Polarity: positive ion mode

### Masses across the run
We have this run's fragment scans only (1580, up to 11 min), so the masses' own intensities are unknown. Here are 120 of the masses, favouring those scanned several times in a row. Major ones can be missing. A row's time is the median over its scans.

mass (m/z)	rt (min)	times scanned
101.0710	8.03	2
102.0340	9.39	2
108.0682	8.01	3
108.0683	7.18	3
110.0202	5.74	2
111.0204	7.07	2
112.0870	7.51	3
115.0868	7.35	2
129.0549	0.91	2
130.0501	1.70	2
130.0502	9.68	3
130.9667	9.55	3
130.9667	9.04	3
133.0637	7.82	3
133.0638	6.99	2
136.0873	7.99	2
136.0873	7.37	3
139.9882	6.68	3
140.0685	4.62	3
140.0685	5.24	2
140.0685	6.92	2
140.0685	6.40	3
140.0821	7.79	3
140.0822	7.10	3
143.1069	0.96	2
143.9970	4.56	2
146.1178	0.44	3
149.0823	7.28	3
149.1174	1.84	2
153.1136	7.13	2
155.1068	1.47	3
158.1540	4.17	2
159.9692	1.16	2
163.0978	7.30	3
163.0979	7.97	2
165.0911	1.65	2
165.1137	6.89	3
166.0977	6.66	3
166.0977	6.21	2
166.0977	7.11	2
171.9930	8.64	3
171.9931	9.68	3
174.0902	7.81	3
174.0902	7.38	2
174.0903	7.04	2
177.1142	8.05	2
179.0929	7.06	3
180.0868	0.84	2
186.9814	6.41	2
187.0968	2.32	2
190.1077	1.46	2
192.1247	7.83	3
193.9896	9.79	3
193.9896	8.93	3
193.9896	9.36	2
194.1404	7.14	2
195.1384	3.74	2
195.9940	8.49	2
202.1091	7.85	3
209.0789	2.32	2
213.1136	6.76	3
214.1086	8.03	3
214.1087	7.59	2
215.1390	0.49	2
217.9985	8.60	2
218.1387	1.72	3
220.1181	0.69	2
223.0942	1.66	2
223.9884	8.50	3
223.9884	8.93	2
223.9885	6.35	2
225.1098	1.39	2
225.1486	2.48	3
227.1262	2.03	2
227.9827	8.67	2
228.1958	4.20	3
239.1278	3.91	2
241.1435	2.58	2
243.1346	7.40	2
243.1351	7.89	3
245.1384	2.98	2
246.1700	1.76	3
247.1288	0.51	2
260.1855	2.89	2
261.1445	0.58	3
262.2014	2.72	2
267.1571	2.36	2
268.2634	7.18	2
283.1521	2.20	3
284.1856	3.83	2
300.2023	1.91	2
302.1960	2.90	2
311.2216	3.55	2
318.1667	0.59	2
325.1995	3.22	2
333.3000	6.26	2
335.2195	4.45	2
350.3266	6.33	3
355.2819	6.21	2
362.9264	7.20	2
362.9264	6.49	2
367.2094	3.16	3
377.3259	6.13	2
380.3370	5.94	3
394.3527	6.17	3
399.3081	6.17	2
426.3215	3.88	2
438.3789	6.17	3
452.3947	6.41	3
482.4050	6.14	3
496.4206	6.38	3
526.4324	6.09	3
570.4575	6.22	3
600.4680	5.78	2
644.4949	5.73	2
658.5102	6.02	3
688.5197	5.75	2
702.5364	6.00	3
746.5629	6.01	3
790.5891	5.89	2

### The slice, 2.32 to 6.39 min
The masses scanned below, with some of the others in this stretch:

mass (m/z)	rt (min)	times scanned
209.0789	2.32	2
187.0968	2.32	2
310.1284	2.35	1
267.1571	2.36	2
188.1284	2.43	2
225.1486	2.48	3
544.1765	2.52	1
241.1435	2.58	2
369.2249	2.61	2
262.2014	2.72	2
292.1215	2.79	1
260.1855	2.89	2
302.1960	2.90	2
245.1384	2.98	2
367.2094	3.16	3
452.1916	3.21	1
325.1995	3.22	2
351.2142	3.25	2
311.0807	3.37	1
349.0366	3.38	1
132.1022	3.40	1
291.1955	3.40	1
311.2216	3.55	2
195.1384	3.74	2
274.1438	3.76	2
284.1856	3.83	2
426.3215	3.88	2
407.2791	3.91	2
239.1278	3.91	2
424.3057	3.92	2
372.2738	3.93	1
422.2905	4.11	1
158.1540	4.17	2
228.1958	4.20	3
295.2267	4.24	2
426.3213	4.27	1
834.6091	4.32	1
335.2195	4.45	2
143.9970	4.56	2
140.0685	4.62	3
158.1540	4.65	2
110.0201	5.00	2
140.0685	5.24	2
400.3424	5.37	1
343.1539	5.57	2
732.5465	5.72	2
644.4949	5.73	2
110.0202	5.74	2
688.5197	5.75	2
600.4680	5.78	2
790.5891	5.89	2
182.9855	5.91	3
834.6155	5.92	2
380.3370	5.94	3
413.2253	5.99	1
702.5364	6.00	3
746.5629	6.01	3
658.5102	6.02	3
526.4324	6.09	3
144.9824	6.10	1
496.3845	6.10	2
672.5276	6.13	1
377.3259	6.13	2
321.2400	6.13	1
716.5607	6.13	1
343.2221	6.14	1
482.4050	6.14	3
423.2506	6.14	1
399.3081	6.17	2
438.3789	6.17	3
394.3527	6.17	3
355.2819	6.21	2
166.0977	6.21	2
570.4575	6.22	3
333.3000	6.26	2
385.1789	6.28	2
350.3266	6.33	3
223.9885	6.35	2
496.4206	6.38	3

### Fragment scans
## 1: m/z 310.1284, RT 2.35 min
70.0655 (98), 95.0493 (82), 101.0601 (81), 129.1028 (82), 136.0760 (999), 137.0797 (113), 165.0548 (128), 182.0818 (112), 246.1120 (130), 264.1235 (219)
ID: Likely formula C15H19NO6 ([M+H]+, ion C15H20NO6+). (p = 0.99).
Chance of each structure for C15H19NO6 [M+H]+: O=C(O)CCCCC(=O)NC(Cc1ccc(O)cc1)C(=O)O (in silico), p=0.17 | CC(CCC(=O)O)C(=O)NC(Cc1ccc(O)cc1)C(=O)O, p=0.04 | CC(CC(=O)O)CC(=O)NC(Cc1ccc(O)cc1)C(=O)O (in silico), p=0.04 | something else, p=0.75
Peaks: 70.0655 C4H8N+ | 95.0493 C6H7O+ | 101.0601 C5H9O2+ | 136.0760 C8H10NO+ (C7H10O5 lost) | 165.0548 C9H9O3+ (C6H11NO3 lost) | 182.0818 C9H12NO3+ (C6H8O3 lost) | 246.1120 C14H16NO3+ (CH2O2 + H2O lost) | 264.1235 C14H18NO4+ (CH2O2 lost)

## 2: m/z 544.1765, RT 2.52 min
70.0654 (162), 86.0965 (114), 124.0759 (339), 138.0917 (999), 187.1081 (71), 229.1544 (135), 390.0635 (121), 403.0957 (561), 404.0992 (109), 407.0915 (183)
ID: Fragments with one fitting formula: 138.0917 C8H12NO+, 124.0759 C7H10NO+, 86.0965 C5H12N+, 70.0654 C4H8N+. No formula scored well. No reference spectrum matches.

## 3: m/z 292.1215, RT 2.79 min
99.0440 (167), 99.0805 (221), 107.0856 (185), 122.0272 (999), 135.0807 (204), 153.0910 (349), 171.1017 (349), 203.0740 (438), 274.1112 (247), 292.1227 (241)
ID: Likely formula C12H21NO5S ([M+H]+, ion C12H22NO5S+). (p = 0.86). Likely class: Carboxylic acids and derivatives.
Peaks: 99.0440 C5H7O2+ (C7H15NO3S lost) | 99.0805 C6H11O+ (C6H11NO4S lost) | 107.0856 C8H11+ (C4H11NO5S lost) | 122.0272 C3H8NO2S+ (C9H14O3 lost) | 135.0807 C9H11O+ | 153.0910 C9H13O2+ (C3H9NO3S lost) | 171.1017 C9H15O3+ (C3H7NO2S lost) | 203.0740 C9H15O3S+ (C3H7NO2 lost) | 274.1112 C12H20NO4S+ (H2O lost) | 292.1227 precursor

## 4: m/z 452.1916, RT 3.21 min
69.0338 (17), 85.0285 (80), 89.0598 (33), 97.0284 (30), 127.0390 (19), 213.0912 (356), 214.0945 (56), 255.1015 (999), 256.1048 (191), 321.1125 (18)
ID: The ion is C22H30NO9+. This ion alone may not settle the call. (p = 0.92).
Peaks: 85.0285 C4H5O2+ | 213.0912 C14H13O2+ | 255.1015 C16H15O3+ (C6H15NO6 lost)

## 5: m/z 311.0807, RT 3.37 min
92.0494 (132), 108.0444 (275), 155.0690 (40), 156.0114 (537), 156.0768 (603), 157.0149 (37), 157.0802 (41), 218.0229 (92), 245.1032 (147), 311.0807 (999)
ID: [M+H]+, C12H14N4O4S, COc1cc(NS(=O)(=O)c2ccc(N)cc2)nc(OC)n1, Sulfadimethoxine [level 2] Alternative with the same formula: Sulfadoxine (COc1ncnc(NS(=O)(=O)c2ccc(N)cc2)c1OC).
Peaks: 92.0494 C6H6N+ | 108.0444 C6H6NO+ | 156.0114 C6H6NO2S+ (C6H9N3O2 lost) | 156.0768 C6H10N3O2+ (C6H5NO2S lost) | 218.0229 C6H8N3O4S+ (C6H7N lost) | 245.1032 C12H13N4O2+ (H2O2S lost) | 311.0807 precursor

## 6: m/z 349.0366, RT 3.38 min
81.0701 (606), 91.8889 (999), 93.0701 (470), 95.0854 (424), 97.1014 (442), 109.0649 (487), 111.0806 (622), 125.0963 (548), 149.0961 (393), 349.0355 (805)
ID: Elutes with scan 5, and together they fit one molecule, C12H14N4O4S, as [M+H]+ there and [M+K]+ here. So this ion is probably C12H14KN4O4S+.
Peaks: 81.0701 C6H9+ | 93.0701 C7H9+ | 95.0854 C7H11+ | 109.0649 C7H9O+ | 111.0806 C7H11O+ | 125.0963 C8H13O+ | 149.0961 C10H13O+ (C2HKN4O3S lost) | 349.0355 precursor

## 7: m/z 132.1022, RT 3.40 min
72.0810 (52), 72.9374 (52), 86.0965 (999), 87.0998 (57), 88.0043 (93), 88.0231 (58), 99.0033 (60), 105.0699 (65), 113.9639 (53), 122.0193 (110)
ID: [M+H]+ of C6H13NO2; a weak lead is Leucine, CC(C)CC(N)C(=O)O or something close to it. A better scan would help confirm this. (p = 0.60).
Peaks: 72.0810 C4H10N+ (C2H4O2 lost) | 86.0965 C5H12N+ (CH2O2 lost)

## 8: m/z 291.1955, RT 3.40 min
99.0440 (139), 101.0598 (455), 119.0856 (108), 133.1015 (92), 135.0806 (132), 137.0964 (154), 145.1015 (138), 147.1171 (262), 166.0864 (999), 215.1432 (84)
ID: Likely formula C18H26O3 ([M+H]+, ion C18H27O3+). (p = 0.71).
Peaks: 99.0440 C5H7O2+ (C13H20O lost) | 101.0598 C5H9O2+ (C13H18O lost) | 119.0856 C9H11+ (C9H16O3 lost) | 133.1015 C10H13+ (C8H14O3 lost) | 135.0806 C9H11O+ (C9H16O2 lost) | 137.0964 C9H13O+ (C9H14O2 lost) | 145.1015 C11H13+ (C7H14O3 lost) | 147.1171 C11H15+ (C7H12O3 lost) | 215.1432 C15H19O+ (C3H8O2 lost)

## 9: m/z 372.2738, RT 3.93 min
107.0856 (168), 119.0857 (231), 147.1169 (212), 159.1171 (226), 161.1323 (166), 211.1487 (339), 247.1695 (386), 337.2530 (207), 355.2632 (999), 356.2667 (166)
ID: Ion formula probably C20H38NO5+. A better scan would help confirm this. Much of the strong signal is not assigned to this ion.

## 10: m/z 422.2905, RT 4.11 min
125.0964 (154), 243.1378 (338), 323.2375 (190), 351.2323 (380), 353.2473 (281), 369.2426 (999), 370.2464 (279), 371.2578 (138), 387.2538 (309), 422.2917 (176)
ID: Likely formula C24H36O5 ([M+NH4]+, ion C24H40NO5+). (p = 0.94).
Chance of each structure for C24H36O5 [M+NH4]+: 3a-7,12-diketo-cholanic-acid, CC(CCC(=O)O)C1CCC2C3C(=O)CC4CC(O)CCC4(C)C3CC(=O)C12C, p=0.15 | 3alpha,12alpha-Dihydroxy-6-oxo-5beta-chol-7-en-24-oic Acid, CC(CCC(=O)O)C1CCC2C3=CC(=O)C4CC(O)CCC4(C)C3CC(O)C21C, p=0.06 | 6,7-diketolithocholic acid, CC(CCC(=O)O)C1CCC2C3C(=O)C(=O)C4CC(O)CCC4(C)C3CCC12C, p=0.05 | something else, p=0.74
Peaks: 125.0964 C8H13O+ | 323.2375 C23H31O+ | 351.2323 C24H31O2+ | 369.2426 C24H33O3+ (2 H2O + NH3 lost) | 387.2538 C24H35O4+ (H2O + NH3 lost) | 422.2917 precursor

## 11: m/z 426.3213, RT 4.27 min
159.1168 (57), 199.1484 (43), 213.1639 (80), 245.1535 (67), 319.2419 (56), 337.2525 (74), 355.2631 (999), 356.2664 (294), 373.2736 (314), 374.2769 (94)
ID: Neutral formula C24H40O5 ([M+NH4]+); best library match cholic acid, SMILES CC(CCC(=O)O)C1CCC2C3C(O)CC4CC(O)CCC4(C)C3CC(O)C12C.
Peaks: 159.1168 C12H15+ | 199.1484 C15H19+ | 213.1639 C16H21+ | 337.2525 C24H33O+ | 355.2631 C24H35O2+ | 373.2736 C24H37O3+ (2 H2O + NH3 lost)

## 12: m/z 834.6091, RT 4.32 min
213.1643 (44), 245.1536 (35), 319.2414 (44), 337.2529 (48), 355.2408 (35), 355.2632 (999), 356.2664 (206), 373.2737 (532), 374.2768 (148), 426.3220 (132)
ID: Appears at about the same time as scan 11, and together they fit one molecule, C24H40O5, as [M+NH4]+ there and [2M+NH4]+ here. The ion is then C48H84NO10+.
Peaks: 213.1643 C16H21+ | 319.2414 C24H31+ | 337.2529 C24H33O+ | 355.2632 C24H35O2+ | 373.2737 C24H37O3+ | 426.3220 C24H44NO5+

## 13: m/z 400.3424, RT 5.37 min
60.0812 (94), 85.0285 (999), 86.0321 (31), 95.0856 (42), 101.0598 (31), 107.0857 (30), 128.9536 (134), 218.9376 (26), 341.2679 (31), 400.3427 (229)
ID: Level 3: CAR 16:0 | C23H45NO4 | [M+H]+.
Peaks: 60.0812 C3H10N+ | 85.0285 C4H5O2+ | 95.0856 C7H11+ | 400.3427 precursor

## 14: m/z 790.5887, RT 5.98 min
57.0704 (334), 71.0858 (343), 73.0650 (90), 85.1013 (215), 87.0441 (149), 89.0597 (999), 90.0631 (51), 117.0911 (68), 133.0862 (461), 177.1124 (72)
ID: Likely formula C39H80O14 ([M+NH4]+, ion C39H84NO14+). (p = 0.90).
Chance of each structure for C39H80O14 [M+NH4]+: CCCCCCCCCCCCCOCCOCCOCCOCCOCCOCCOCCOCCOCCOCCOCCOCCOCCO, p=0.26 | CC(C)CCCCCCCCCCOCCOCCOCCOCCOCCOCCOCCOCCOCCOCCOCCOCCOCCO, p=0.05 | something else, p=0.69
Peaks: 57.0704 C4H9+ | 71.0858 C5H11+ | 73.0650 C4H9O+ | 85.1013 C6H13+ | 87.0441 C4H7O2+ | 89.0597 C4H9O2+ | 117.0911 C6H13O2+ | 133.0862 C6H13O3+ | 177.1124 C8H17O4+

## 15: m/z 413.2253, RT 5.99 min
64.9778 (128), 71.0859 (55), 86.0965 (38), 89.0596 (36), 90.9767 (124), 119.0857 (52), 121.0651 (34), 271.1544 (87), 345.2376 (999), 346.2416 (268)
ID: Fragments with one fitting formula: 119.0857 C9H11+, 71.0859 C5H11+. No formula scored well. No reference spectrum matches.

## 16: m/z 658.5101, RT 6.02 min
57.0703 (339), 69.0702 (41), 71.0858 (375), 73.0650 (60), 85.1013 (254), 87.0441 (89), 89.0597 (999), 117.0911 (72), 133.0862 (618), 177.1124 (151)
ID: [M+NH4]+ of C33H68O11; a weak lead is C13-Alcohol-10-ethoxylate, CCCCCCCCCCCCCOCCOCCOCCOCCOCCOCCOCCOCCOCCOCCO or something close to it. (p = 0.53). Likely class: Organooxygen compounds.
Chance of each structure for C33H68O11 [M+NH4]+: C13-Alcohol-10-ethoxylate, CCCCCCCCCCCCCOCCOCCOCCOCCOCCOCCOCCOCCOCCOCCO, p=0.38 | CC(C)CCCCCCCCCCOCCOCCOCCOCCOCCOCCOCCOCCOCCOCCO, p=0.04 | something else, p=0.58
Peaks: 57.0703 C4H9+ | 69.0702 C5H9+ | 71.0858 C5H11+ | 73.0650 C4H9O+ | 85.1013 C6H13+ | 87.0441 C4H7O2+ | 89.0597 C4H9O2+ | 117.0911 C6H13O2+ | 133.0862 C6H13O3+ | 177.1124 C8H17O4+

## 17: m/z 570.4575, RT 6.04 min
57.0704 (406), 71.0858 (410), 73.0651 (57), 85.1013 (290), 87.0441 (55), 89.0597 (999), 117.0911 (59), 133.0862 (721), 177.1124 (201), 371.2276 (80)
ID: [M+NH4]+ of C29H60O9; a weak lead is CCCCCCCCCCCCCOCCOCCOCCOCCOCCOCCOCCOCCO or something close to it. (p = 0.52). Likely class: Organooxygen compounds.
Chance of each structure for C29H60O9 [M+NH4]+: CCCCCCCCCCCCCOCCOCCOCCOCCOCCOCCOCCOCCO, p=0.41 | CC(C)CCCCCCCCCCOCCOCCOCCOCCOCCOCCOCCOCCO, p=0.10 | something else, p=0.49
Peaks: 57.0704 C4H9+ | 71.0858 C5H11+ | 73.0651 C4H9O+ | 85.1013 C6H13+ | 87.0441 C4H7O2+ | 89.0597 C4H9O2+ | 117.0911 C6H13O2+ | 133.0862 C6H13O3+ | 177.1124 C8H17O4+ | 371.2276 C16H35O9+ (C13H29N lost)

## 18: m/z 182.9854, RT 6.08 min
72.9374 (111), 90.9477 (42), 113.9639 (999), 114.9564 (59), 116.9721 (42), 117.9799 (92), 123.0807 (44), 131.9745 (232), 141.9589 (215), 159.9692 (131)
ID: Reads as inorganic or metal-containing ion. (p = 0.80)

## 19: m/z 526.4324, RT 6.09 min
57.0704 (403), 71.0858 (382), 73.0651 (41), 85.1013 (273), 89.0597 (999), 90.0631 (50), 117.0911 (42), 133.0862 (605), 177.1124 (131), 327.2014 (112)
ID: [M+NH4]+ of C27H56O8; a weak lead is CCCCCCCCCCCCCOCCOCCOCCOCCOCCOCCOCCO or something close to it. (p = 0.69).
Peaks: 57.0704 C4H9+ | 71.0858 C5H11+ | 73.0651 C4H9O+ | 85.1013 C6H13+ | 117.0911 C6H13O2+ | 327.2014 C14H31O8+ (C13H29N lost)

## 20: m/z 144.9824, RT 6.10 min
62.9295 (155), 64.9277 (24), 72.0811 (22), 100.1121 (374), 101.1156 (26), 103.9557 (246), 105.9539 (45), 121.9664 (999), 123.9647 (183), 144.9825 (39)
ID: Reads as inorganic or metal-containing ion. (p = 0.80)

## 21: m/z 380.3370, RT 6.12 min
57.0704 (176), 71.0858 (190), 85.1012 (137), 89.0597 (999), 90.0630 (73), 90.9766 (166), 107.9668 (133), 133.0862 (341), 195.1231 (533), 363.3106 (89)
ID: [M+NH4]+ of C20H42O5; a weak lead is 3,6,9,12-Tetraoxatetracosan-1-ol, CCCCCCCCCCCCOCCOCCOCCOCCO or something close to it. (p = 0.67).
Peaks: 57.0704 C4H9+ | 71.0858 C5H11+ | 85.1012 C6H13+ | 195.1231 C8H19O5+ (C12H27N lost) | 363.3106 C20H43O5+ (NH3 lost)

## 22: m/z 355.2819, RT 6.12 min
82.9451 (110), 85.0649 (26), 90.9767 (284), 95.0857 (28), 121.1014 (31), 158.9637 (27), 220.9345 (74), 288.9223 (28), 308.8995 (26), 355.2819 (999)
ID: The ion is C19H40NaO4+. This ion alone may not settle the call.

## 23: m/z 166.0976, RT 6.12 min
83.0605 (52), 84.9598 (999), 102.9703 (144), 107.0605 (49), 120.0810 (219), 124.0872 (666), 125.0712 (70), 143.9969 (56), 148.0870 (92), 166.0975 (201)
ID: Likely formula C8H11N3O ([M+H]+, ion C8H12N3O+). Much of the strong signal is not assigned to this ion.

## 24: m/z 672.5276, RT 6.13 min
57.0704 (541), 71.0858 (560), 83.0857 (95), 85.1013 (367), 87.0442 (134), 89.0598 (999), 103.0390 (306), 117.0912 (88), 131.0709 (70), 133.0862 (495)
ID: [M+NH4]+ of C34H70O11; a weak lead is CCCCCCCCCCCCCCOCCOCCOCCOCCOCCOCCOCCOCCOCCOCCO or something close to it. (p = 0.57).
Peaks: 57.0704 C4H9+ | 71.0858 C5H11+ | 83.0857 C6H11+ | 85.1013 C6H13+ | 87.0442 C4H7O2+ | 89.0598 C4H9O2+ | 103.0390 C4H7O3+ | 117.0912 C6H13O2+ | 131.0709 C6H11O3+ | 133.0862 C6H13O3+

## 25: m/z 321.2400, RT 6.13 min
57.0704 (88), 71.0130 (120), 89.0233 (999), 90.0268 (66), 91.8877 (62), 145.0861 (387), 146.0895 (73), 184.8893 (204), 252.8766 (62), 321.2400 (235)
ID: Ion formula probably C18H34NaO3+. A better scan would help confirm this. (p = 0.77).
Peaks: 57.0704 C4H9+ | 71.0130 C3H3O2+ | 89.0233 C3H5O3+ | 145.0861 C7H13O3+ (C11H21Na lost) | 321.2400 precursor

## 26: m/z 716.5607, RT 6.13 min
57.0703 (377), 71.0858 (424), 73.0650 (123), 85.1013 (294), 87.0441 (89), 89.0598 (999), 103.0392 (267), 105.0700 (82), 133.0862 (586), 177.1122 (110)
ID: Fragments with one fitting formula: 133.0862 C6H13O3+, 105.0700 C8H9+, 103.0392 C4H7O3+, 89.0598 C4H9O2+, 87.0441 C4H7O2+, 85.1013 C6H13+, 73.0650 C4H9O+, 71.0858 C5H11+, 57.0703 C4H9+. No formula scored well. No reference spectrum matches.

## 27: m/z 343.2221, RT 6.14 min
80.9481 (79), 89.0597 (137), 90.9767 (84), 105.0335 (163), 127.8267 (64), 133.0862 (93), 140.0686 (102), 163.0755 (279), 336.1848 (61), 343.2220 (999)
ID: Fragments with one fitting formula: 133.0862 C6H13O3+, 89.0597 C4H9O2+. No formula scored well. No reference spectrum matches.

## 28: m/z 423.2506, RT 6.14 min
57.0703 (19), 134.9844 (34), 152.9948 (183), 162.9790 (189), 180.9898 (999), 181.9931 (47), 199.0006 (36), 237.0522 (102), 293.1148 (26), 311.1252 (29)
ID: Tentatively dibutyl 2-dibutoxyphosphorylbutanedioate, CCCCOC(=O)CC(C(=O)OCCCC)P(=O)(OCCCC)OCCCC (C20H39O7P, [M+H]+). (p = 0.63).
Chance of each structure for C20H39O7P [M+H]+: dibutyl 2-dibutoxyphosphorylbutanedioate, CCCCOC(=O)CC(C(=O)OCCCC)P(=O)(OCCCC)OCCCC, p=0.63 | something else, p=0.37
Peaks: 152.9948 C3H6O5P+ | 162.9790 C4H4O5P+ | 180.9898 C4H6O6P+ | 237.0522 C8H14O6P+ (C12H26O lost)

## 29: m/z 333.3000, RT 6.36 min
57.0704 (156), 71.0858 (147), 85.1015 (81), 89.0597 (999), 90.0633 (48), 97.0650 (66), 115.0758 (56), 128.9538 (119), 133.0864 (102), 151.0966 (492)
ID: [M+H]+ of C19H40O4; a weak lead is 2-[2-(2-tridecoxyethoxy)ethoxy]ethanol, CCCCCCCCCCCCCOCCOCCOCCO or something close to it. (p = 0.64).
Peaks: 57.0704 C4H9+ | 71.0858 C5H11+ | 85.1015 C6H13+ | 97.0650 C6H9O+ | 115.0758 C6H11O2+ | 151.0966 C6H15O4+ (C13H26 lost)

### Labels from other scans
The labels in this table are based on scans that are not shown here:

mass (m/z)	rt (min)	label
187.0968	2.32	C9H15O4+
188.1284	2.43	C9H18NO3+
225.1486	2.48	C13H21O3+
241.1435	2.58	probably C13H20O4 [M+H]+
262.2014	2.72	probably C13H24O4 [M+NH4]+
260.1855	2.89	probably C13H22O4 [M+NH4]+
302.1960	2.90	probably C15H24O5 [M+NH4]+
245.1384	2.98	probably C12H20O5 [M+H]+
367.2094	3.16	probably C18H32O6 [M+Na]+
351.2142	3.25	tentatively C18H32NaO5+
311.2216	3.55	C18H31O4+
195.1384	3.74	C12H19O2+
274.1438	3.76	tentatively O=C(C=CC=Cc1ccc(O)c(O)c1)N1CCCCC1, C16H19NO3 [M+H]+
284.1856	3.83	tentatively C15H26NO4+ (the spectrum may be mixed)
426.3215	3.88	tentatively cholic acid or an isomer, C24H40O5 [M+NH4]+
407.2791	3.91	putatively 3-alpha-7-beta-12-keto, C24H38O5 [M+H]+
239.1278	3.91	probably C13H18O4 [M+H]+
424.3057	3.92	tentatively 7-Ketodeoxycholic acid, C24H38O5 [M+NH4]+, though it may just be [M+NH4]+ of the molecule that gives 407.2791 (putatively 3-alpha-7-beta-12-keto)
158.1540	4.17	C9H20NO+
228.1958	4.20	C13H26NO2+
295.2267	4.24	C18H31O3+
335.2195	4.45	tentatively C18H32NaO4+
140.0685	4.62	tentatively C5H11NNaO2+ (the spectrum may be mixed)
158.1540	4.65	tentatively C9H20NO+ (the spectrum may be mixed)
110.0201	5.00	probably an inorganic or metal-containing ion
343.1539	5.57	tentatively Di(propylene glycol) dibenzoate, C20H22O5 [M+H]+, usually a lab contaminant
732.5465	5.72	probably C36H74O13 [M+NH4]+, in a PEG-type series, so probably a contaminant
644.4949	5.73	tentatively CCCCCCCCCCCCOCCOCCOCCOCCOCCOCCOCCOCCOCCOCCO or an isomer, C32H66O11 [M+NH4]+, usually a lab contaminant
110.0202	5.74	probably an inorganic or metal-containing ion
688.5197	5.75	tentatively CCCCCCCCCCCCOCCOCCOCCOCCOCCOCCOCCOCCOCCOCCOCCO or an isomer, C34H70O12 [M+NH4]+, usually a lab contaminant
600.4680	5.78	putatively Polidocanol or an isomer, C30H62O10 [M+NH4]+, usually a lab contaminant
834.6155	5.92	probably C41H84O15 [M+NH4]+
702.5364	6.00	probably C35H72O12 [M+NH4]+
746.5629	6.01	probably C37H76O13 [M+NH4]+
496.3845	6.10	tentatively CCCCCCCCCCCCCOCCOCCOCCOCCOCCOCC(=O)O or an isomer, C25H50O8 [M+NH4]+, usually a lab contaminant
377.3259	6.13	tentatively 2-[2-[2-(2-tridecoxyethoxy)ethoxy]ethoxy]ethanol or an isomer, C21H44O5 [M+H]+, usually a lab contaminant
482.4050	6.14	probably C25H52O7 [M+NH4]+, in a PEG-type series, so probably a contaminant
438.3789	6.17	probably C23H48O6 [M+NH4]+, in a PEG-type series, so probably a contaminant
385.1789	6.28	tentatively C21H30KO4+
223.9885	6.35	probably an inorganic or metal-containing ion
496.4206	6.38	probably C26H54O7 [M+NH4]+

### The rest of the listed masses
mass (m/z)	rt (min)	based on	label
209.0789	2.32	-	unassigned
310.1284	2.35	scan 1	probably C15H19NO6 [M+H]+
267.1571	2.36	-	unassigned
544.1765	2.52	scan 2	unassigned
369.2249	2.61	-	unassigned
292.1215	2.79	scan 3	probably C12H21NO5S [M+H]+
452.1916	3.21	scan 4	probably C22H30NO9+
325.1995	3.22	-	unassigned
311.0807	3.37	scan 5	putatively Sulfadimethoxine or an isomer, C12H14N4O4S [M+H]+, often an added standard
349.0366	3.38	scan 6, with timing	probably [M+K]+ of the molecule that gives 311.0807 (putatively Sulfadimethoxine or an isomer), often an added standard
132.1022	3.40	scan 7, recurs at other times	tentatively Leucine or an isomer, C6H13NO2 [M+H]+ (perhaps background, or a peak's tail)
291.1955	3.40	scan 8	probably C18H26O3 [M+H]+
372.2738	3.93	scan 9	tentatively C20H38NO5+ (the spectrum may be mixed)
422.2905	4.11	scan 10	probably C24H36O5 [M+NH4]+
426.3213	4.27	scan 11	putatively cholic acid, C24H40O5 [M+NH4]+
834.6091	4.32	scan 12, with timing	probably [2M+NH4]+ of the molecule that gives 426.3213 (putatively cholic acid)
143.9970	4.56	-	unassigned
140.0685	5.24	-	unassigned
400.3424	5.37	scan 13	CAR 16:0, C23H45NO4 [M+H]+
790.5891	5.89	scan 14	probably C39H80O14 [M+NH4]+
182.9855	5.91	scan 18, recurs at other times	probably an inorganic or metal-containing ion (perhaps background, or a peak's tail)
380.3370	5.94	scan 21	tentatively 3,6,9,12-Tetraoxatetracosan-1-ol or an isomer, C20H42O5 [M+NH4]+, usually a lab contaminant
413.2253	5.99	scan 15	unassigned
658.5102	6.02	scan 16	tentatively C13-Alcohol-10-ethoxylate or an isomer, C33H68O11 [M+NH4]+, usually a lab contaminant
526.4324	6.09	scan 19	tentatively CCCCCCCCCCCCCOCCOCCOCCOCCOCCOCCOCCO or an isomer, C27H56O8 [M+NH4]+, usually a lab contaminant
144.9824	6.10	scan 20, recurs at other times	probably an inorganic or metal-containing ion (perhaps background, or a peak's tail)
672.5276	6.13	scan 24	tentatively CCCCCCCCCCCCCCOCCOCCOCCOCCOCCOCCOCCOCCOCCOCCO or an isomer, C34H70O11 [M+NH4]+, usually a lab contaminant
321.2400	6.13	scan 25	tentatively C18H34NaO3+
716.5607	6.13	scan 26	unassigned
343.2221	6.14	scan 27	unassigned
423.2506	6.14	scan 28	tentatively dibutyl 2-dibutoxyphosphorylbutanedioate, C20H39O7P [M+H]+, usually a lab contaminant
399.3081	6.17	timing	probably [M+Na]+ of the molecule that gives 377.3259 (C21H44O5), usually a lab contaminant
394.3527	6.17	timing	probably [M+NH4]+ of the molecule that gives 377.3259 (C21H44O5), usually a lab contaminant
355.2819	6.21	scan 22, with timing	probably [M+Na]+ of the molecule that gives 333.3000 (tentatively 2-[2-(2-tridecoxyethoxy)ethoxy]ethanol or an isomer), usually a lab contaminant
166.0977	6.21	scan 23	probably C8H11N3O [M+H]+ (the spectrum may be mixed)
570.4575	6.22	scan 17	tentatively CCCCCCCCCCCCCOCCOCCOCCOCCOCCOCCOCCOCCO or an isomer, C29H60O9 [M+NH4]+, usually a lab contaminant
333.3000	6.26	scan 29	tentatively 2-[2-(2-tridecoxyethoxy)ethoxy]ethanol or an isomer, C19H40O4 [M+H]+, usually a lab contaminant
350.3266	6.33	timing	probably [M+NH4]+ of the molecule that gives 333.3000 (tentatively 2-[2-(2-tridecoxyethoxy)ethoxy]ethanol or an isomer), usually a lab contaminant

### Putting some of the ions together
- At 3.37 min, 2 masses probably come from one molecule, putatively Sulfadimethoxine or an isomer (C12H14N4O4S), often an added standard: 311.0807 [M+H]+ and 349.0366 [M+K]+.
- At 4.27 min, 2 masses probably come from one molecule, putatively cholic acid (C24H40O5): 426.3213 [M+NH4]+ and 834.6091 [2M+NH4]+.
- At 6.13 min, 3 masses probably come from one molecule, tentatively 2-[2-[2-(2-tridecoxyethoxy)ethoxy]ethoxy]ethanol or an isomer (C21H44O5), usually a lab contaminant: 377.3259 [M+H]+, 399.3081 [M+Na]+ and 394.3527 [M+NH4]+.
- At 6.26 min, 3 masses probably come from one molecule, tentatively 2-[2-(2-tridecoxyethoxy)ethoxy]ethanol or an isomer (C19H40O4), usually a lab contaminant: 333.3000 [M+H]+, 355.2819 [M+Na]+ and 350.3266 [M+NH4]+.